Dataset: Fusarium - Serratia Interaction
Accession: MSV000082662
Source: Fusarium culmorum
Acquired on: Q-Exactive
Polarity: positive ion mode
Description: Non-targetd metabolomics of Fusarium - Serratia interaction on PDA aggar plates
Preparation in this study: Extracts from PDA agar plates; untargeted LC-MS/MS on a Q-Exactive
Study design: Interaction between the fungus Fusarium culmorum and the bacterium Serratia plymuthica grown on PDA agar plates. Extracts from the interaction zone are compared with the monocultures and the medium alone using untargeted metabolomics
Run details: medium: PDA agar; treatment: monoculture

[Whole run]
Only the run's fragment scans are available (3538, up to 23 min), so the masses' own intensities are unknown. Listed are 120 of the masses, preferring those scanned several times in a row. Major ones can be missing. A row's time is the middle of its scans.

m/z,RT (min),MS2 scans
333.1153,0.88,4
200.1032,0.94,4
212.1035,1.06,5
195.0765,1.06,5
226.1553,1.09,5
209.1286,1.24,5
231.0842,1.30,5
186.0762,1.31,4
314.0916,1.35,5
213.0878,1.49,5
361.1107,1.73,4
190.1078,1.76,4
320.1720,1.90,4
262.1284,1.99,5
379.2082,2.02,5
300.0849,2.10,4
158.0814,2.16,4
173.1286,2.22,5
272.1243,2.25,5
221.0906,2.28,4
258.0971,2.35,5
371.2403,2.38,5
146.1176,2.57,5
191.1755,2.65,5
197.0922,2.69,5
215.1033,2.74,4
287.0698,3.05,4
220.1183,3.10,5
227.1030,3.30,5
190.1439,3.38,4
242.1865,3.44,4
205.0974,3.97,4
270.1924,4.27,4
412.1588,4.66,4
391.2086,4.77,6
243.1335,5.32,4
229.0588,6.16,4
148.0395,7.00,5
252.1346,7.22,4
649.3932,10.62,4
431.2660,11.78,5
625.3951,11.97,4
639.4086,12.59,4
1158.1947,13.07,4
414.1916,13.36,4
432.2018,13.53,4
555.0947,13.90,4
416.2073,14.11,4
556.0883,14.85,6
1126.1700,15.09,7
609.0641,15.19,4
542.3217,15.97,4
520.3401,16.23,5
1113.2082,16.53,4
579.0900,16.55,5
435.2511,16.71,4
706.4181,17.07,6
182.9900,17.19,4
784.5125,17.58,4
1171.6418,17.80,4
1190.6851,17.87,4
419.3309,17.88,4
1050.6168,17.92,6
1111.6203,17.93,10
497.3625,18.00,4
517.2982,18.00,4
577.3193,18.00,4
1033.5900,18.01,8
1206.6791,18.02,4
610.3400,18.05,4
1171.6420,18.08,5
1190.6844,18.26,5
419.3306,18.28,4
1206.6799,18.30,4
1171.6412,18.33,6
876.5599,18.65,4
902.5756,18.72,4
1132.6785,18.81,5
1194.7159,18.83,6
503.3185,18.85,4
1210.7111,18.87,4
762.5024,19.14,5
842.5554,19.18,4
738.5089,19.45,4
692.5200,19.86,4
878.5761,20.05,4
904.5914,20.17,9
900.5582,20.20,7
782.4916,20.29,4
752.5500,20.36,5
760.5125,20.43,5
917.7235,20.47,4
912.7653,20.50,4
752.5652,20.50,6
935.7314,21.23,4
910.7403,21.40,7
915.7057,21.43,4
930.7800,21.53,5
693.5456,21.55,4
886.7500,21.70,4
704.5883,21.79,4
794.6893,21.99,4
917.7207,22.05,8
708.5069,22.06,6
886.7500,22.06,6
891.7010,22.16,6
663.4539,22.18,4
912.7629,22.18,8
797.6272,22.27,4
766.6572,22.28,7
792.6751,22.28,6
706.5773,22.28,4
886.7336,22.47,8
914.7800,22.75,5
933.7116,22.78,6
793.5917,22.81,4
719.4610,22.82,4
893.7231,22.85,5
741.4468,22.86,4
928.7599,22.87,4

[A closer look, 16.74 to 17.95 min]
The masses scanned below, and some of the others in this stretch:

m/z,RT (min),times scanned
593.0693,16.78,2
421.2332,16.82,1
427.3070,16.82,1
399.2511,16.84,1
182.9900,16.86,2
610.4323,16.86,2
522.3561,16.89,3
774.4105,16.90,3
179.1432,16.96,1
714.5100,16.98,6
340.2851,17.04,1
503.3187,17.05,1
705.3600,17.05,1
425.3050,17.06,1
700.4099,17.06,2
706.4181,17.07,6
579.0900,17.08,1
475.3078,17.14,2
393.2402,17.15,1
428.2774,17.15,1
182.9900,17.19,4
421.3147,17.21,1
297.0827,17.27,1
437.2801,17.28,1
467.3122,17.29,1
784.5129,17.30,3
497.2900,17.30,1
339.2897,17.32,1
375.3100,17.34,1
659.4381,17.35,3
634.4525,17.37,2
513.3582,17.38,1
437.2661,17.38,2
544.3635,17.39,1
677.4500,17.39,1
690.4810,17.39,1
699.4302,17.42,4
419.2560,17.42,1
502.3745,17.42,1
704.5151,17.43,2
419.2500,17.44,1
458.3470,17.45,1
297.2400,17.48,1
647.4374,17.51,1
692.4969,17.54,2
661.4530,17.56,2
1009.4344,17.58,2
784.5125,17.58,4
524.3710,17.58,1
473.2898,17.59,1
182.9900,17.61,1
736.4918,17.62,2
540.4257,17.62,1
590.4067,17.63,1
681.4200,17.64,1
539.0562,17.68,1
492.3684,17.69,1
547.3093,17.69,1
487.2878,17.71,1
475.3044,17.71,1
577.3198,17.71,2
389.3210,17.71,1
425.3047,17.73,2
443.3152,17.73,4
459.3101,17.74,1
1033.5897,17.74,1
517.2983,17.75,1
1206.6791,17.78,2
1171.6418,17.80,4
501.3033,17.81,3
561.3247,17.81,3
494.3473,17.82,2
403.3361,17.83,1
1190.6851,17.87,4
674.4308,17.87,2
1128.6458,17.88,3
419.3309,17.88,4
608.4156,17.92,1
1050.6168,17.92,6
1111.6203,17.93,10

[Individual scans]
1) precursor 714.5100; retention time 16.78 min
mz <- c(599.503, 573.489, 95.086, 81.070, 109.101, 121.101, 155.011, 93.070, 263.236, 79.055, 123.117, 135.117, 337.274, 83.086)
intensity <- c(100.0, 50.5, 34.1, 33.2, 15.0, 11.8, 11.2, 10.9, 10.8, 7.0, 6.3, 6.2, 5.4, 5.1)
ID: Fragments are those of a phosphatidylethanolamine. Mass fits PE 34:3, C39H72NO8P, as [M+H]+. Only the total of carbons and double bonds is known.
Assigned peaks:
- 573.489 = C37H65O4+
- 337.274 = C21H37O3+
- 155.011 = C3H8O5P+
- 135.117 = C10H15+
- 123.117 = C9H15+
- 121.101 = C9H13+
- 109.101 = C8H13+
- 95.086 = C7H11+
- 93.070 = C7H9+
- 83.086 = C6H11+
- 81.070 = C6H9+
- 79.055 = C6H7+

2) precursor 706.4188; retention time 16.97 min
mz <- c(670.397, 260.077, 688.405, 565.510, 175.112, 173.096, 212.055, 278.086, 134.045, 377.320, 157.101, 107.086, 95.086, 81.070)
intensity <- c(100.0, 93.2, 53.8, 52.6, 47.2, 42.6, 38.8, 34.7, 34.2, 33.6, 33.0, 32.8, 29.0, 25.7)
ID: Best ion formula, uncertain: C38H60NO11+.
Assigned peaks:
- 688.405 = C38H58NO10+ (H2O lost)
- 670.397 = C38H56NO9+ (2 H2O lost)
- 377.320 = C28H41+
- 278.086 = C10H16NO8+
- 260.077 = C10H14NO7+
- 212.055 = C9H10NO5+
- 175.112 = C12H15O+
- 173.096 = C12H13O+
- 157.101 = C12H13+
- 134.045 = C4H8NO4+
- 107.086 = C8H11+
- 95.086 = C7H11+
- 81.070 = C6H9+

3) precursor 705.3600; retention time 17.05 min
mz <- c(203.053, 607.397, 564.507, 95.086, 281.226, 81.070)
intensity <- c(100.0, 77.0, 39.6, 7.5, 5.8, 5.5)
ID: Fragments with one fitting formula: 95.086 C7H11+, 81.070 C6H9+. Formula: undetermined. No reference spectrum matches.

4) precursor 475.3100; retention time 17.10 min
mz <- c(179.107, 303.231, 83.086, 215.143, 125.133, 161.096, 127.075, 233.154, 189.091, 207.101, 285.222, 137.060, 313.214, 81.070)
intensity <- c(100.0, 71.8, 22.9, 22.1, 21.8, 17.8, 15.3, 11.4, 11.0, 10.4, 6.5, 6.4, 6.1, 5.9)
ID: Fragments with one fitting formula: 125.133 C9H17+, 83.086 C6H11+, 81.070 C6H9+. Candidate ion formulas, none certain: C26H43N4O2S+, score 0.09. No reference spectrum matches.

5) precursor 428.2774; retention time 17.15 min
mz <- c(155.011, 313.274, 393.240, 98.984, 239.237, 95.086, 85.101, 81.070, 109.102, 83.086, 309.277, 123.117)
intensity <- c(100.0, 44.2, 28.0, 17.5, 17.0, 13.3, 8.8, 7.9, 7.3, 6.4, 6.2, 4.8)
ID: Probably LPA 16:0, C19H39O7P, as [M+NH4]+.
Assigned peaks:
- 393.240 = C19H38O6P+ (H2O + NH3 lost)
- 239.237 = C16H31O+
- 155.011 = C3H8O5P+
- 123.117 = C9H15+
- 109.102 = C8H13+
- 98.984 = H4O4P+
- 95.086 = C7H11+
- 85.101 = C6H13+
- 83.086 = C6H11+
- 81.070 = C6H9+

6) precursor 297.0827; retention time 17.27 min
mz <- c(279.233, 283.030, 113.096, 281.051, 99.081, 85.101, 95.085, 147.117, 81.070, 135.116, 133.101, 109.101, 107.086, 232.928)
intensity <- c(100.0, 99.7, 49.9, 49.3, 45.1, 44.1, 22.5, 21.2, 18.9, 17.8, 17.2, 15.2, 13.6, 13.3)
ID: Fragments with one fitting formula: 133.101 C10H13+, 113.096 C7H13O+, 99.081 C6H11O+, 95.085 C7H11+, 85.101 C6H13+, 81.070 C6H9+. Formula: undetermined. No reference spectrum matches.

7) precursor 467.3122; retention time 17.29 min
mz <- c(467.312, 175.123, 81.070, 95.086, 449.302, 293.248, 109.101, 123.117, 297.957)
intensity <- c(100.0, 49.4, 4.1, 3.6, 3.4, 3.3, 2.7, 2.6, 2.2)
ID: Candidate ion formulas, none certain: C25H43N2O6+, score 0.81. The first would be C25H42N2O6 as [M+H]+. If C25H43N2O6+: fragment formulas: 449.302 C25H41N2O5+, 293.248 C19H33O2+, 175.123 C11H15N2+, 123.117 C9H15+, 109.101 C8H13+, 95.086 C7H11+, 81.070 C6H9+. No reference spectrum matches.

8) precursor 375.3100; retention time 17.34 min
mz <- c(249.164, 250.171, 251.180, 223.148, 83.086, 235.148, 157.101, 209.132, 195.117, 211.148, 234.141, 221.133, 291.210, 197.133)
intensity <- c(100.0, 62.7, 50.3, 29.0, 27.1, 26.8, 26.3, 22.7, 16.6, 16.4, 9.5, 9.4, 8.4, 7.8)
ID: Fragments with one fitting formula: 157.101 C12H13+, 83.086 C6H11+. Formula: undetermined. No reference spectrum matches.

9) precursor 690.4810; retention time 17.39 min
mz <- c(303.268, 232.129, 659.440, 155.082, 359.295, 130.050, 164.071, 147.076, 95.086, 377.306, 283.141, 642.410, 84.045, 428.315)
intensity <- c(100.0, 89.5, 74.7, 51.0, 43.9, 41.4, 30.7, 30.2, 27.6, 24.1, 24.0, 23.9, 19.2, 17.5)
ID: Neutral losses: CH5N to 659.440. Fragments with one fitting formula: 147.076 C5H11N2O3+, 130.050 C5H8NO3+, 95.086 C7H11+, 84.045 C4H6NO+. Possible markers: 84.045 (glutamate or glutamine fragment). Formula: undetermined. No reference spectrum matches.

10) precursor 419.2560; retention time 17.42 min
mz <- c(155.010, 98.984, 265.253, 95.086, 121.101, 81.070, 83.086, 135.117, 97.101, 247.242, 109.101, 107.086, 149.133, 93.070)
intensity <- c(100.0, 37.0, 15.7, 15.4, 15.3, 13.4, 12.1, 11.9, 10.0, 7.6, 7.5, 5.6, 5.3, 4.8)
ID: Tentatively CPA(18:1(9Z)/0:0), CCCCCCCCC=CCCCCCCCC(=O)OCC1COP(=O)(O)O1 or a related isomer (C21H39O6P, [M+H]+). Class: Glycerophospholipids.
Assigned peaks:
- 265.253 = C18H33O+
- 247.242 = C18H31+
- 155.010 = C3H8O5P+
- 149.133 = C11H17+
- 135.117 = C10H15+
- 121.101 = C9H13+
- 109.101 = C8H13+
- 107.086 = C8H11+
- 98.984 = H4O4P+
- 97.101 = C7H13+
- 95.086 = C7H11+
- 93.070 = C7H9+
- 83.086 = C6H11+
- 81.070 = C6H9+

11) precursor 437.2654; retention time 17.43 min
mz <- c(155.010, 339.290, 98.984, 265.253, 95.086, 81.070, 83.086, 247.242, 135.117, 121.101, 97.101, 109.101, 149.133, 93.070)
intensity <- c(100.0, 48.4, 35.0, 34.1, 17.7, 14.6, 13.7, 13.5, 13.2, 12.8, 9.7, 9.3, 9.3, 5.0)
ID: LPA 18:1, C21H41O7P, [M+H]+ (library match). The chain is known only by its carbons and double bonds.
Assigned peaks:
- 339.290 = C21H39O3+ (H3PO4 lost)
- 265.253 = C18H33O+
- 247.242 = C18H31+
- 155.010 = C3H8O5P+
- 149.133 = C11H17+
- 135.117 = C10H15+
- 121.101 = C9H13+
- 109.101 = C8H13+
- 98.984 = H4O4P+
- 97.101 = C7H13+
- 95.086 = C7H11+
- 93.070 = C7H9+
- 83.086 = C6H11+
- 81.070 = C6H9+

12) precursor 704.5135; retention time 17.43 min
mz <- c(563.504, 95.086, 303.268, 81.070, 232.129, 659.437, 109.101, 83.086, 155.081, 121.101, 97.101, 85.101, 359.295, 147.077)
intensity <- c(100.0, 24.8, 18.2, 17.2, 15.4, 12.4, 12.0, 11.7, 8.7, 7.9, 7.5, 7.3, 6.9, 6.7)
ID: Fragments with one fitting formula: 147.077 C5H11N2O3+, 121.101 C9H13+, 109.101 C8H13+, 97.101 C7H13+, 95.086 C7H11+, 85.101 C6H13+, 83.086 C6H11+, 81.070 C6H9+. Candidate ion formulas, none certain: C41H70NO8+, score 0.18. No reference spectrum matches.

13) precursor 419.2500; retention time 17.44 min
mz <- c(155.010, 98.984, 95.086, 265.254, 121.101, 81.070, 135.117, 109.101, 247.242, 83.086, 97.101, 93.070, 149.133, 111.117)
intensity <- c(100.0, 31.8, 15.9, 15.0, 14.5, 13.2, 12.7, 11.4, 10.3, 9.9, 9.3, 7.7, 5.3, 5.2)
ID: Fragments with one fitting formula: 149.133 C11H17+, 135.117 C10H15+, 121.101 C9H13+, 111.117 C8H15+, 109.101 C8H13+, 97.101 C7H13+, 95.086 C7H11+, 93.070 C7H9+, 83.086 C6H11+, 81.070 C6H9+. Formula: undetermined. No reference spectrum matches.

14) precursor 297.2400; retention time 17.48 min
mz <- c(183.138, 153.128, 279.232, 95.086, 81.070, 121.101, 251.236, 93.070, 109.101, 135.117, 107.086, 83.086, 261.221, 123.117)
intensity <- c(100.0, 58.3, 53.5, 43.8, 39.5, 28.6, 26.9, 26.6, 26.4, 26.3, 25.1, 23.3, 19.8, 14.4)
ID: Fragments with one fitting formula: 95.086 C7H11+, 93.070 C7H9+, 83.086 C6H11+, 81.070 C6H9+. Formula: undetermined. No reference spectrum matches.

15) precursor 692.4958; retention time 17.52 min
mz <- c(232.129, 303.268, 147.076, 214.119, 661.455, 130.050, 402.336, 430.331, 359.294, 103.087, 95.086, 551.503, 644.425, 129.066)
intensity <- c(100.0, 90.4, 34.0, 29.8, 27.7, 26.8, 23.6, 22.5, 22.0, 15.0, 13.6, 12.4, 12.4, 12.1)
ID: Neutral losses: CH5N to 661.455. Fragments with one fitting formula: 147.076 C5H11N2O3+, 130.050 C5H8NO3+, 129.066 C5H9N2O2+, 103.087 C4H11N2O+, 95.086 C7H11+. Candidate ion formulas, none certain: C37H66N5O7+, score 0.16. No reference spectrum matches.

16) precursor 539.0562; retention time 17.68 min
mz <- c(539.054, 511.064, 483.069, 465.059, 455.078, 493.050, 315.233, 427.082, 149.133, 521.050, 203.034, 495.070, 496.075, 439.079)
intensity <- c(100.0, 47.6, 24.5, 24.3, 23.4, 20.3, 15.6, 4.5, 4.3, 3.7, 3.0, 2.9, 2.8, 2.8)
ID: Neutral losses: CH2O2 to 493.050. Fragments with one fitting formula: 149.133 C11H17+. Formula: undetermined. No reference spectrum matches.

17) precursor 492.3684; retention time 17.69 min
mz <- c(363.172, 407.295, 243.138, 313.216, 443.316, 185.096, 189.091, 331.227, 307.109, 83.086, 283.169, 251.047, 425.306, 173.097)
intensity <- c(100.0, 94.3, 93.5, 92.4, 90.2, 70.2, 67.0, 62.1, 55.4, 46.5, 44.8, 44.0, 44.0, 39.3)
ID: Best ion formula, uncertain: C29H50NO5+.
Ranked candidates for C29H49NO5 [M+H]+:
- Lipstatin, CCCCCC=CCC=CCC(CC1OC(=O)C1CCCCCC)OC(=O)C(CC(C)C)NC=O: 0.15
- something else: 0.85
Assigned peaks:
- 443.316 = C28H43O4+
- 425.306 = C28H41O3+
- 407.295 = C28H39O2+
- 331.227 = C21H31O3+
- 243.138 = C16H19O2+
- 189.091 = C12H13O2+
- 185.096 = C13H13O+
- 173.097 = C12H13O+
- 83.086 = C6H11+

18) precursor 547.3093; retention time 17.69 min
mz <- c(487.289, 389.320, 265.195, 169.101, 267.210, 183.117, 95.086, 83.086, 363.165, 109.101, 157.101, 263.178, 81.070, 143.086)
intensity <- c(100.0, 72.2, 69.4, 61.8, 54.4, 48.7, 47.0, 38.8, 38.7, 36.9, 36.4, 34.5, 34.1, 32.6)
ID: Neutral losses: C2H4O2 to 487.289. Fragments with one fitting formula: 169.101 C13H13+, 157.101 C12H13+, 143.086 C11H11+, 109.101 C8H13+, 95.086 C7H11+, 83.086 C6H11+, 81.070 C6H9+. Formula: undetermined. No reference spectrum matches.

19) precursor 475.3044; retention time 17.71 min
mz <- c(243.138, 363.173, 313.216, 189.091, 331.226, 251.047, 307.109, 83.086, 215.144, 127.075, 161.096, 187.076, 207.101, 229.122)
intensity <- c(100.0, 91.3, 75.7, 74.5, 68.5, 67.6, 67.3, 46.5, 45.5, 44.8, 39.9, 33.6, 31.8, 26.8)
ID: Likely formula C28H42O6 ([M+H]+, ion C28H43O6+). Class: Prenol lipids.
Assigned peaks:
- 331.226 = C21H31O3+
- 313.216 = C21H29O2+
- 243.138 = C16H19O2+
- 229.122 = C15H17O2+
- 215.144 = C15H19O+
- 207.101 = C12H15O3+
- 189.091 = C12H13O2+
- 187.076 = C12H11O2+
- 161.096 = C11H13O+
- 127.075 = C7H11O2+
- 83.086 = C6H11+

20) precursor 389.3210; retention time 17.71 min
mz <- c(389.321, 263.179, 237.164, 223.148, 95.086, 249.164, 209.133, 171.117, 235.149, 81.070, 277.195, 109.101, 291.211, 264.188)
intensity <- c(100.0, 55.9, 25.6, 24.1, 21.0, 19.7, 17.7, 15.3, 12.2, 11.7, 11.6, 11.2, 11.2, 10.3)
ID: Best ion formula, uncertain: C29H41+.
Assigned peaks:
- 389.321 = C29H41+ precursor
- 291.211 = C22H27+ (C7H14 lost)
- 277.195 = C21H25+
- 264.188 = C20H24+•
- 263.179 = C20H23+
- 249.164 = C19H21+
- 237.164 = C18H21+
- 235.149 = C18H19+
- 223.148 = C17H19+
- 209.133 = C16H17+
- 171.117 = C13H15+
- 109.101 = C8H13+
- 95.086 = C7H11+
- 81.070 = C6H9+

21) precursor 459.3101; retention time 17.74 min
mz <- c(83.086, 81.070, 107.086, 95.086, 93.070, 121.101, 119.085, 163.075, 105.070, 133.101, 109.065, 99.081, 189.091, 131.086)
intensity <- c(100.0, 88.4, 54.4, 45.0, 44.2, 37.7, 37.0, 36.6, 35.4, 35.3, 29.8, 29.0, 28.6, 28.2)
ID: Likely formula C28H42O5 ([M+H]+, ion C28H43O5+).
Assigned peaks:
- 189.091 = C12H13O2+
- 163.075 = C10H11O2+
- 133.101 = C10H13+
- 131.086 = C10H11+
- 121.101 = C9H13+
- 119.085 = C9H11+
- 109.065 = C7H9O+
- 107.086 = C8H11+
- 105.070 = C8H9+
- 99.081 = C6H11O+
- 95.086 = C7H11+
- 93.070 = C7H9+
- 83.086 = C6H11+
- 81.070 = C6H9+

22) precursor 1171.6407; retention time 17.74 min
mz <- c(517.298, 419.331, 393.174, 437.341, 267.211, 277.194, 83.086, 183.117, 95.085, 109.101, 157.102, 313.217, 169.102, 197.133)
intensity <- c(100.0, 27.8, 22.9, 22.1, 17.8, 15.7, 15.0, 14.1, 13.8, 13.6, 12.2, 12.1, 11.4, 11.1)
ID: Fragments with one fitting formula: 169.102 C13H13+, 157.102 C12H13+, 109.101 C8H13+, 95.085 C7H11+, 83.086 C6H11+. Formula: undetermined. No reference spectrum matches.

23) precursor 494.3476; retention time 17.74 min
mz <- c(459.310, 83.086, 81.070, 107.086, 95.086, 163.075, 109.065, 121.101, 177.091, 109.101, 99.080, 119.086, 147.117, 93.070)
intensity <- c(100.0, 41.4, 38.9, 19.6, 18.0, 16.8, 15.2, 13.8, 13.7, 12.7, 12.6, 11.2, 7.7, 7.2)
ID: Best ion formula, uncertain: C28H48NO6+.
Assigned peaks:
- 459.310 = C28H43O5+ (H2O + NH3 lost)
- 177.091 = C11H13O2+
- 163.075 = C10H11O2+
- 147.117 = C11H15+
- 121.101 = C9H13+
- 119.086 = C9H11+
- 109.101 = C8H13+
- 109.065 = C7H9O+
- 107.086 = C8H11+
- 99.080 = C6H11O+
- 95.086 = C7H11+
- 93.070 = C7H9+
- 83.086 = C6H11+
- 81.070 = C6H9+

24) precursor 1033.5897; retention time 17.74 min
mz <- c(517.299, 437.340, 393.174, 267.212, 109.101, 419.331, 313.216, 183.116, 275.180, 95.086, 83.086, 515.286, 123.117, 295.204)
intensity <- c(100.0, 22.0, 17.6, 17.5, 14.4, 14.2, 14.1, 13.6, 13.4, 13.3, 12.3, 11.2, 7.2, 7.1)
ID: Possibly a dimer of the ion at 517.299. Fragments with one fitting formula: 123.117 C9H15+, 109.101 C8H13+, 95.086 C7H11+, 83.086 C6H11+. Formula: undetermined. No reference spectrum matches.

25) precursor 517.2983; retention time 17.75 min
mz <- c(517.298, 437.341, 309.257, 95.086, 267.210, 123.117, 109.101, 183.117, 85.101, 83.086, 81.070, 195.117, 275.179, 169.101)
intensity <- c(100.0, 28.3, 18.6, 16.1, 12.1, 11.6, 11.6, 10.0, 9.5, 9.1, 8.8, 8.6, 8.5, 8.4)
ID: Neutral losses: SO3 to 437.341. Candidate ion formulas, none certain: C30H45O5S+, score 0.78. If C30H45O5S+: fragments: 437.341 C30H45O2+, 309.257 C23H33+, 275.179 C21H23+, 267.210 C20H27+, 195.117 C15H15+, 183.117 C14H15+, 169.101 C13H13+, 123.117 C9H15+, 109.101 C8H13+, 95.086 C7H11+, 85.101 C6H13+, 83.086 C6H11+, 81.070 C6H9+. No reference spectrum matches.

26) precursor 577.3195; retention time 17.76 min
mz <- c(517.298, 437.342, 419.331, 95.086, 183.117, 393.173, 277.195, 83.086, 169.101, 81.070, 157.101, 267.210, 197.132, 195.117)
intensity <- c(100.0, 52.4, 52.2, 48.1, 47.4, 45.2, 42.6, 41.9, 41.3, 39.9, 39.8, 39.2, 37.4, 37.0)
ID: Neutral losses: C2H4O2 to 517.298. Fragments with one fitting formula: 169.101 C13H13+, 157.101 C12H13+, 95.086 C7H11+, 83.086 C6H11+, 81.070 C6H9+. Candidate ion formulas, none certain: C32H51O5P2+, score 0.15. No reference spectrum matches.

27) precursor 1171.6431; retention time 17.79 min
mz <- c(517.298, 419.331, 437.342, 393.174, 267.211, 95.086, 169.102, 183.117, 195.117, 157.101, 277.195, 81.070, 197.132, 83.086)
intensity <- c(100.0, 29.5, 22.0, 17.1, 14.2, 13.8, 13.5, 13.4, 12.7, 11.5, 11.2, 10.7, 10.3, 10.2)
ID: Fragments with one fitting formula: 169.102 C13H13+, 157.101 C12H13+, 95.086 C7H11+, 83.086 C6H11+, 81.070 C6H9+. Formula: undetermined. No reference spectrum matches.

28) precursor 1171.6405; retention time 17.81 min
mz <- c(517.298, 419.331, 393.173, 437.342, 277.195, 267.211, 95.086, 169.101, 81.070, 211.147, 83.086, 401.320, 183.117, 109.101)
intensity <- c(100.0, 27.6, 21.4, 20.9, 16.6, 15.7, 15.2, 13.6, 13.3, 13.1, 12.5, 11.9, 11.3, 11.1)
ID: Fragments with one fitting formula: 169.101 C13H13+, 109.101 C8H13+, 95.086 C7H11+, 83.086 C6H11+, 81.070 C6H9+. Formula: undetermined. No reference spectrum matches.

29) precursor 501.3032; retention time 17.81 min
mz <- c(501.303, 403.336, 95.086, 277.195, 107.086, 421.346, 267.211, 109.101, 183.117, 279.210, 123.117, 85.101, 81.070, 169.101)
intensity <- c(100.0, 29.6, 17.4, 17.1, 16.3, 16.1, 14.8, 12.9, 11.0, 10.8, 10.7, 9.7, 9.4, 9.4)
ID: Neutral losses: SO3 to 421.346. Fragments with one fitting formula: 169.101 C13H13+, 123.117 C9H15+, 109.101 C8H13+, 107.086 C8H11+, 95.086 C7H11+, 85.101 C6H13+, 81.070 C6H9+. Candidate ion formulas, none certain: C30H45O4S+, score 0.26. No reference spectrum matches.

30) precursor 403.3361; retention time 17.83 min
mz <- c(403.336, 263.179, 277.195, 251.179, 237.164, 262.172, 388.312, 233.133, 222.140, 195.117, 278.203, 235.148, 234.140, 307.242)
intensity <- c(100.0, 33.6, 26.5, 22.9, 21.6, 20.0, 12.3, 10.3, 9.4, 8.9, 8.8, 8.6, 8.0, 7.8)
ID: Candidate ion formulas, none certain: C30H43+, score 0.88. If C30H43+: assigned product ions: 307.242 C23H31+, 277.195 C21H25+, 263.179 C20H23+, 251.179 C19H23+, 237.164 C18H21+, 235.148 C18H19+, 233.133 C18H17+, 195.117 C15H15+. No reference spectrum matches.

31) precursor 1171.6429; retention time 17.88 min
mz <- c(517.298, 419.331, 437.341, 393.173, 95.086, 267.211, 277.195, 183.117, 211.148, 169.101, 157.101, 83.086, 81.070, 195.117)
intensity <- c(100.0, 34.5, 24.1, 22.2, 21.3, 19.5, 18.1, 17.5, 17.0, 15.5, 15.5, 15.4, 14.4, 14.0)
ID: Fragments with one fitting formula: 169.101 C13H13+, 157.101 C12H13+, 95.086 C7H11+, 83.086 C6H11+, 81.070 C6H9+. Formula: undetermined. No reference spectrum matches.

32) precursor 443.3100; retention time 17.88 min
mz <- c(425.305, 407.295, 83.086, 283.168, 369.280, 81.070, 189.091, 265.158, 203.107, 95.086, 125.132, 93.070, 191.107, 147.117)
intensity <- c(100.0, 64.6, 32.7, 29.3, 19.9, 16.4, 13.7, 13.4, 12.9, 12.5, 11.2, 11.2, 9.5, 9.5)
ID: Fragments with one fitting formula: 147.117 C11H15+, 125.132 C9H17+, 95.086 C7H11+, 93.070 C7H9+, 83.086 C6H11+, 81.070 C6H9+. Formula: undetermined. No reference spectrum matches.

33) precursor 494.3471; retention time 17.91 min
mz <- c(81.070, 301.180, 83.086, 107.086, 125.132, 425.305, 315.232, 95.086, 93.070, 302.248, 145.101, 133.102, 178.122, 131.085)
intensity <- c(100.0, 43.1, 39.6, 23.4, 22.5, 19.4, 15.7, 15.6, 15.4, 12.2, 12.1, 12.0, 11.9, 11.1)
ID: Likely formula C28H44O6 ([M+NH4]+, ion C28H48NO6+).
Assigned peaks:
- 315.232 = C21H31O2+
- 302.248 = C20H32NO+
- 178.122 = C11H16NO+
- 145.101 = C11H13+
- 133.102 = C10H13+
- 131.085 = C10H11+
- 125.132 = C9H17+
- 107.086 = C8H11+
- 95.086 = C7H11+
- 93.070 = C7H9+
- 83.086 = C6H11+
- 81.070 = C6H9+

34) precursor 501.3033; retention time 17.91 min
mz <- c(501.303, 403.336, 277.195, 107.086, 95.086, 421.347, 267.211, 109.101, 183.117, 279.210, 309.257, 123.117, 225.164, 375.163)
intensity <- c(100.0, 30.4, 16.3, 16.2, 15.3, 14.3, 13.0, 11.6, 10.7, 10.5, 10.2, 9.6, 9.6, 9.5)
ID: Neutral losses: SO3 to 421.347. Fragments with one fitting formula: 123.117 C9H15+, 109.101 C8H13+, 107.086 C8H11+, 95.086 C7H11+. Candidate ion formulas, none certain: C30H45O4S+, score 0.26. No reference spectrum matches.

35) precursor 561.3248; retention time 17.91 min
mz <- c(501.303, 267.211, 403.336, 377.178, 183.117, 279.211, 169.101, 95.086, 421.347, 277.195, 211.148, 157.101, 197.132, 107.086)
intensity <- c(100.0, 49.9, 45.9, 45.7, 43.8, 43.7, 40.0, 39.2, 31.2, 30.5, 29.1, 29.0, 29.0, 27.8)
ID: Best ion formula, uncertain: C32H49O6S+.
Ranked candidates for C32H50O7S [M+H-H2O]+:
- C=C(CCC(C)C1CC=C2C3=C(C(O)C(OC(C)=O)C21C)C1(C)CCC(OS(=O)(=O)O)C(C)(C)C1CC3)C(C)C: 0.11
- something else: 0.89
Assigned peaks:
- 501.303 = C30H45O4S+ (C2H4O2 lost)
- 421.347 = C30H45O+
- 403.336 = C30H43+
- 377.178 = C21H29O4S+
- 279.211 = C21H27+
- 277.195 = C21H25+
- 267.211 = C20H27+
- 211.148 = C16H19+
- 197.132 = C15H17+
- 183.117 = C14H15+
- 169.101 = C13H13+
- 157.101 = C12H13+
- 107.086 = C8H11+
- 95.086 = C7H11+

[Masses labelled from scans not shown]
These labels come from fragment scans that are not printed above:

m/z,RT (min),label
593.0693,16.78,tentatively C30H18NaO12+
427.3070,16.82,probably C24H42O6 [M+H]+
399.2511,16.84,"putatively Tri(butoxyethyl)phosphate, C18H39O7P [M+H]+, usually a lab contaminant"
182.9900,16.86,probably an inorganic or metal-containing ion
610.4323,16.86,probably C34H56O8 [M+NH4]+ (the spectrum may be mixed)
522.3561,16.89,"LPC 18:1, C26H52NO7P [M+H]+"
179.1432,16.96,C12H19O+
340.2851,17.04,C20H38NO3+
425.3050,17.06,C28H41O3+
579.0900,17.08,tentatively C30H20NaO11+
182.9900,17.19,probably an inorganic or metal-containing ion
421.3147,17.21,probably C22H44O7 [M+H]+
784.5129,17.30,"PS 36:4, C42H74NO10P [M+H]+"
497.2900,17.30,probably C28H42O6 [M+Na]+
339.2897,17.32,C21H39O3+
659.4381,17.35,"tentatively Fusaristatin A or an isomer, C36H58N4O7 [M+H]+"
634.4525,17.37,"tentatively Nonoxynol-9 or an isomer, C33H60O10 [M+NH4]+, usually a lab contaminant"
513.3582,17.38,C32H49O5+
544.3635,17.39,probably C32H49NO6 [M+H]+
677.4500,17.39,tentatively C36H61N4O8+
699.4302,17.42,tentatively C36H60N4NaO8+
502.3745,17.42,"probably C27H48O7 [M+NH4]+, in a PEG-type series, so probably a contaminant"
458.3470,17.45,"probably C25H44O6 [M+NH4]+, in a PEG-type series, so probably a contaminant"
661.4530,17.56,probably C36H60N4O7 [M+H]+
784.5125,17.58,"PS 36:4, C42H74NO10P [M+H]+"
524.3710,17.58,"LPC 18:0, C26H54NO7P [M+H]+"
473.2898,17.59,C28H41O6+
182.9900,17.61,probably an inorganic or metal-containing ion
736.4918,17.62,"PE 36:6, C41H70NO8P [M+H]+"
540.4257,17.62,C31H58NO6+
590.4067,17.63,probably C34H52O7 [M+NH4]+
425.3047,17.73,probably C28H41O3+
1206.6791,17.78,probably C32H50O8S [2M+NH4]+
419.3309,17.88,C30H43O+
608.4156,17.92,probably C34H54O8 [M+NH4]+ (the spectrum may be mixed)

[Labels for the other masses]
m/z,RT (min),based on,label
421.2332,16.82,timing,"probably [M+Na]+ of the molecule that gives 399.2511 (putatively Tri(butoxyethyl)phosphate), usually a lab contaminant"
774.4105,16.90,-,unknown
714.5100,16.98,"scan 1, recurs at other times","PE 34:3, C39H72NO8P [M+H]+ (perhaps background, or a peak's tail)"
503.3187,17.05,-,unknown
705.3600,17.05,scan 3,unknown
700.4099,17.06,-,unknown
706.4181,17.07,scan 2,tentatively C38H60NO11+
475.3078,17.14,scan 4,unknown
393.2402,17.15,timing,probably [M+H-H2O]+ of the molecule that gives 428.2774 (likely LPA 16:0)
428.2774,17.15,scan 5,"likely LPA 16:0, C19H39O7P [M+NH4]+"
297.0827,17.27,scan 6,unknown
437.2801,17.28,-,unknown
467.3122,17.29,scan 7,unknown
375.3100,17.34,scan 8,unknown
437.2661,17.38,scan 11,"putatively LPA 18:1, C21H41O7P [M+H]+"
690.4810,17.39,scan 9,unknown
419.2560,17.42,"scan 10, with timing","tentatively CPA(18:1(9Z)/0:0) or an isomer, C21H39O6P [M+H]+, though it may just be [M+H-H2O]+ of the molecule that gives 437.2661 (putatively LPA 18:1)"
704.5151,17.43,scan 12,unknown
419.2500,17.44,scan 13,unknown
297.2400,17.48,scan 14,unknown
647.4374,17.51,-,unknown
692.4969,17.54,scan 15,unknown
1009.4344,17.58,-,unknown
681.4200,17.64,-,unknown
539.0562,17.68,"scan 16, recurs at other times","unknown (perhaps background, or a peak's tail)"
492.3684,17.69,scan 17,tentatively C29H50NO5+
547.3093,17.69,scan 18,unknown
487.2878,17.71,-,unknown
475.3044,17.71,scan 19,probably C28H42O6 [M+H]+
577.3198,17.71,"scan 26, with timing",probably [M+H-H2O]+ of the molecule that gives 1206.6791 (C32H50O8S)
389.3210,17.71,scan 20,tentatively C29H41+
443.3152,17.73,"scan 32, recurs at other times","unknown (perhaps background, or a peak's tail)"
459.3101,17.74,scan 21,probably C28H42O5 [M+H]+
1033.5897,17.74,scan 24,unknown
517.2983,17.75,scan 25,unknown
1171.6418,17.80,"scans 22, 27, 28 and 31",unknown
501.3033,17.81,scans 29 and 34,unknown
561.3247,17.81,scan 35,tentatively C32H49O6S+
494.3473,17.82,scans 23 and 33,probably C28H44O6 [M+NH4]+
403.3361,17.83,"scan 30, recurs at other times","unknown (perhaps background, or a peak's tail)"
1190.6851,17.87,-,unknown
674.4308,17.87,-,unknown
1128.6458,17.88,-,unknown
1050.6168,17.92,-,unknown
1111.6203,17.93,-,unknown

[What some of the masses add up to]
- At 16.84 min, 2 masses probably come from one molecule, putatively Tri(butoxyethyl)phosphate (C18H39O7P), usually a lab contaminant: 399.2511 [M+H]+ and 421.2332 [M+Na]+.
- At 17.15 min, 2 masses probably come from one molecule, likely LPA 16:0 (C19H39O7P): 428.2774 [M+NH4]+ and 393.2402 [M+H-H2O]+.
- At 17.78 min, 2 masses probably come from one molecule, C32H50O8S: 1206.6791 [2M+NH4]+ and 577.3198 [M+H-H2O]+.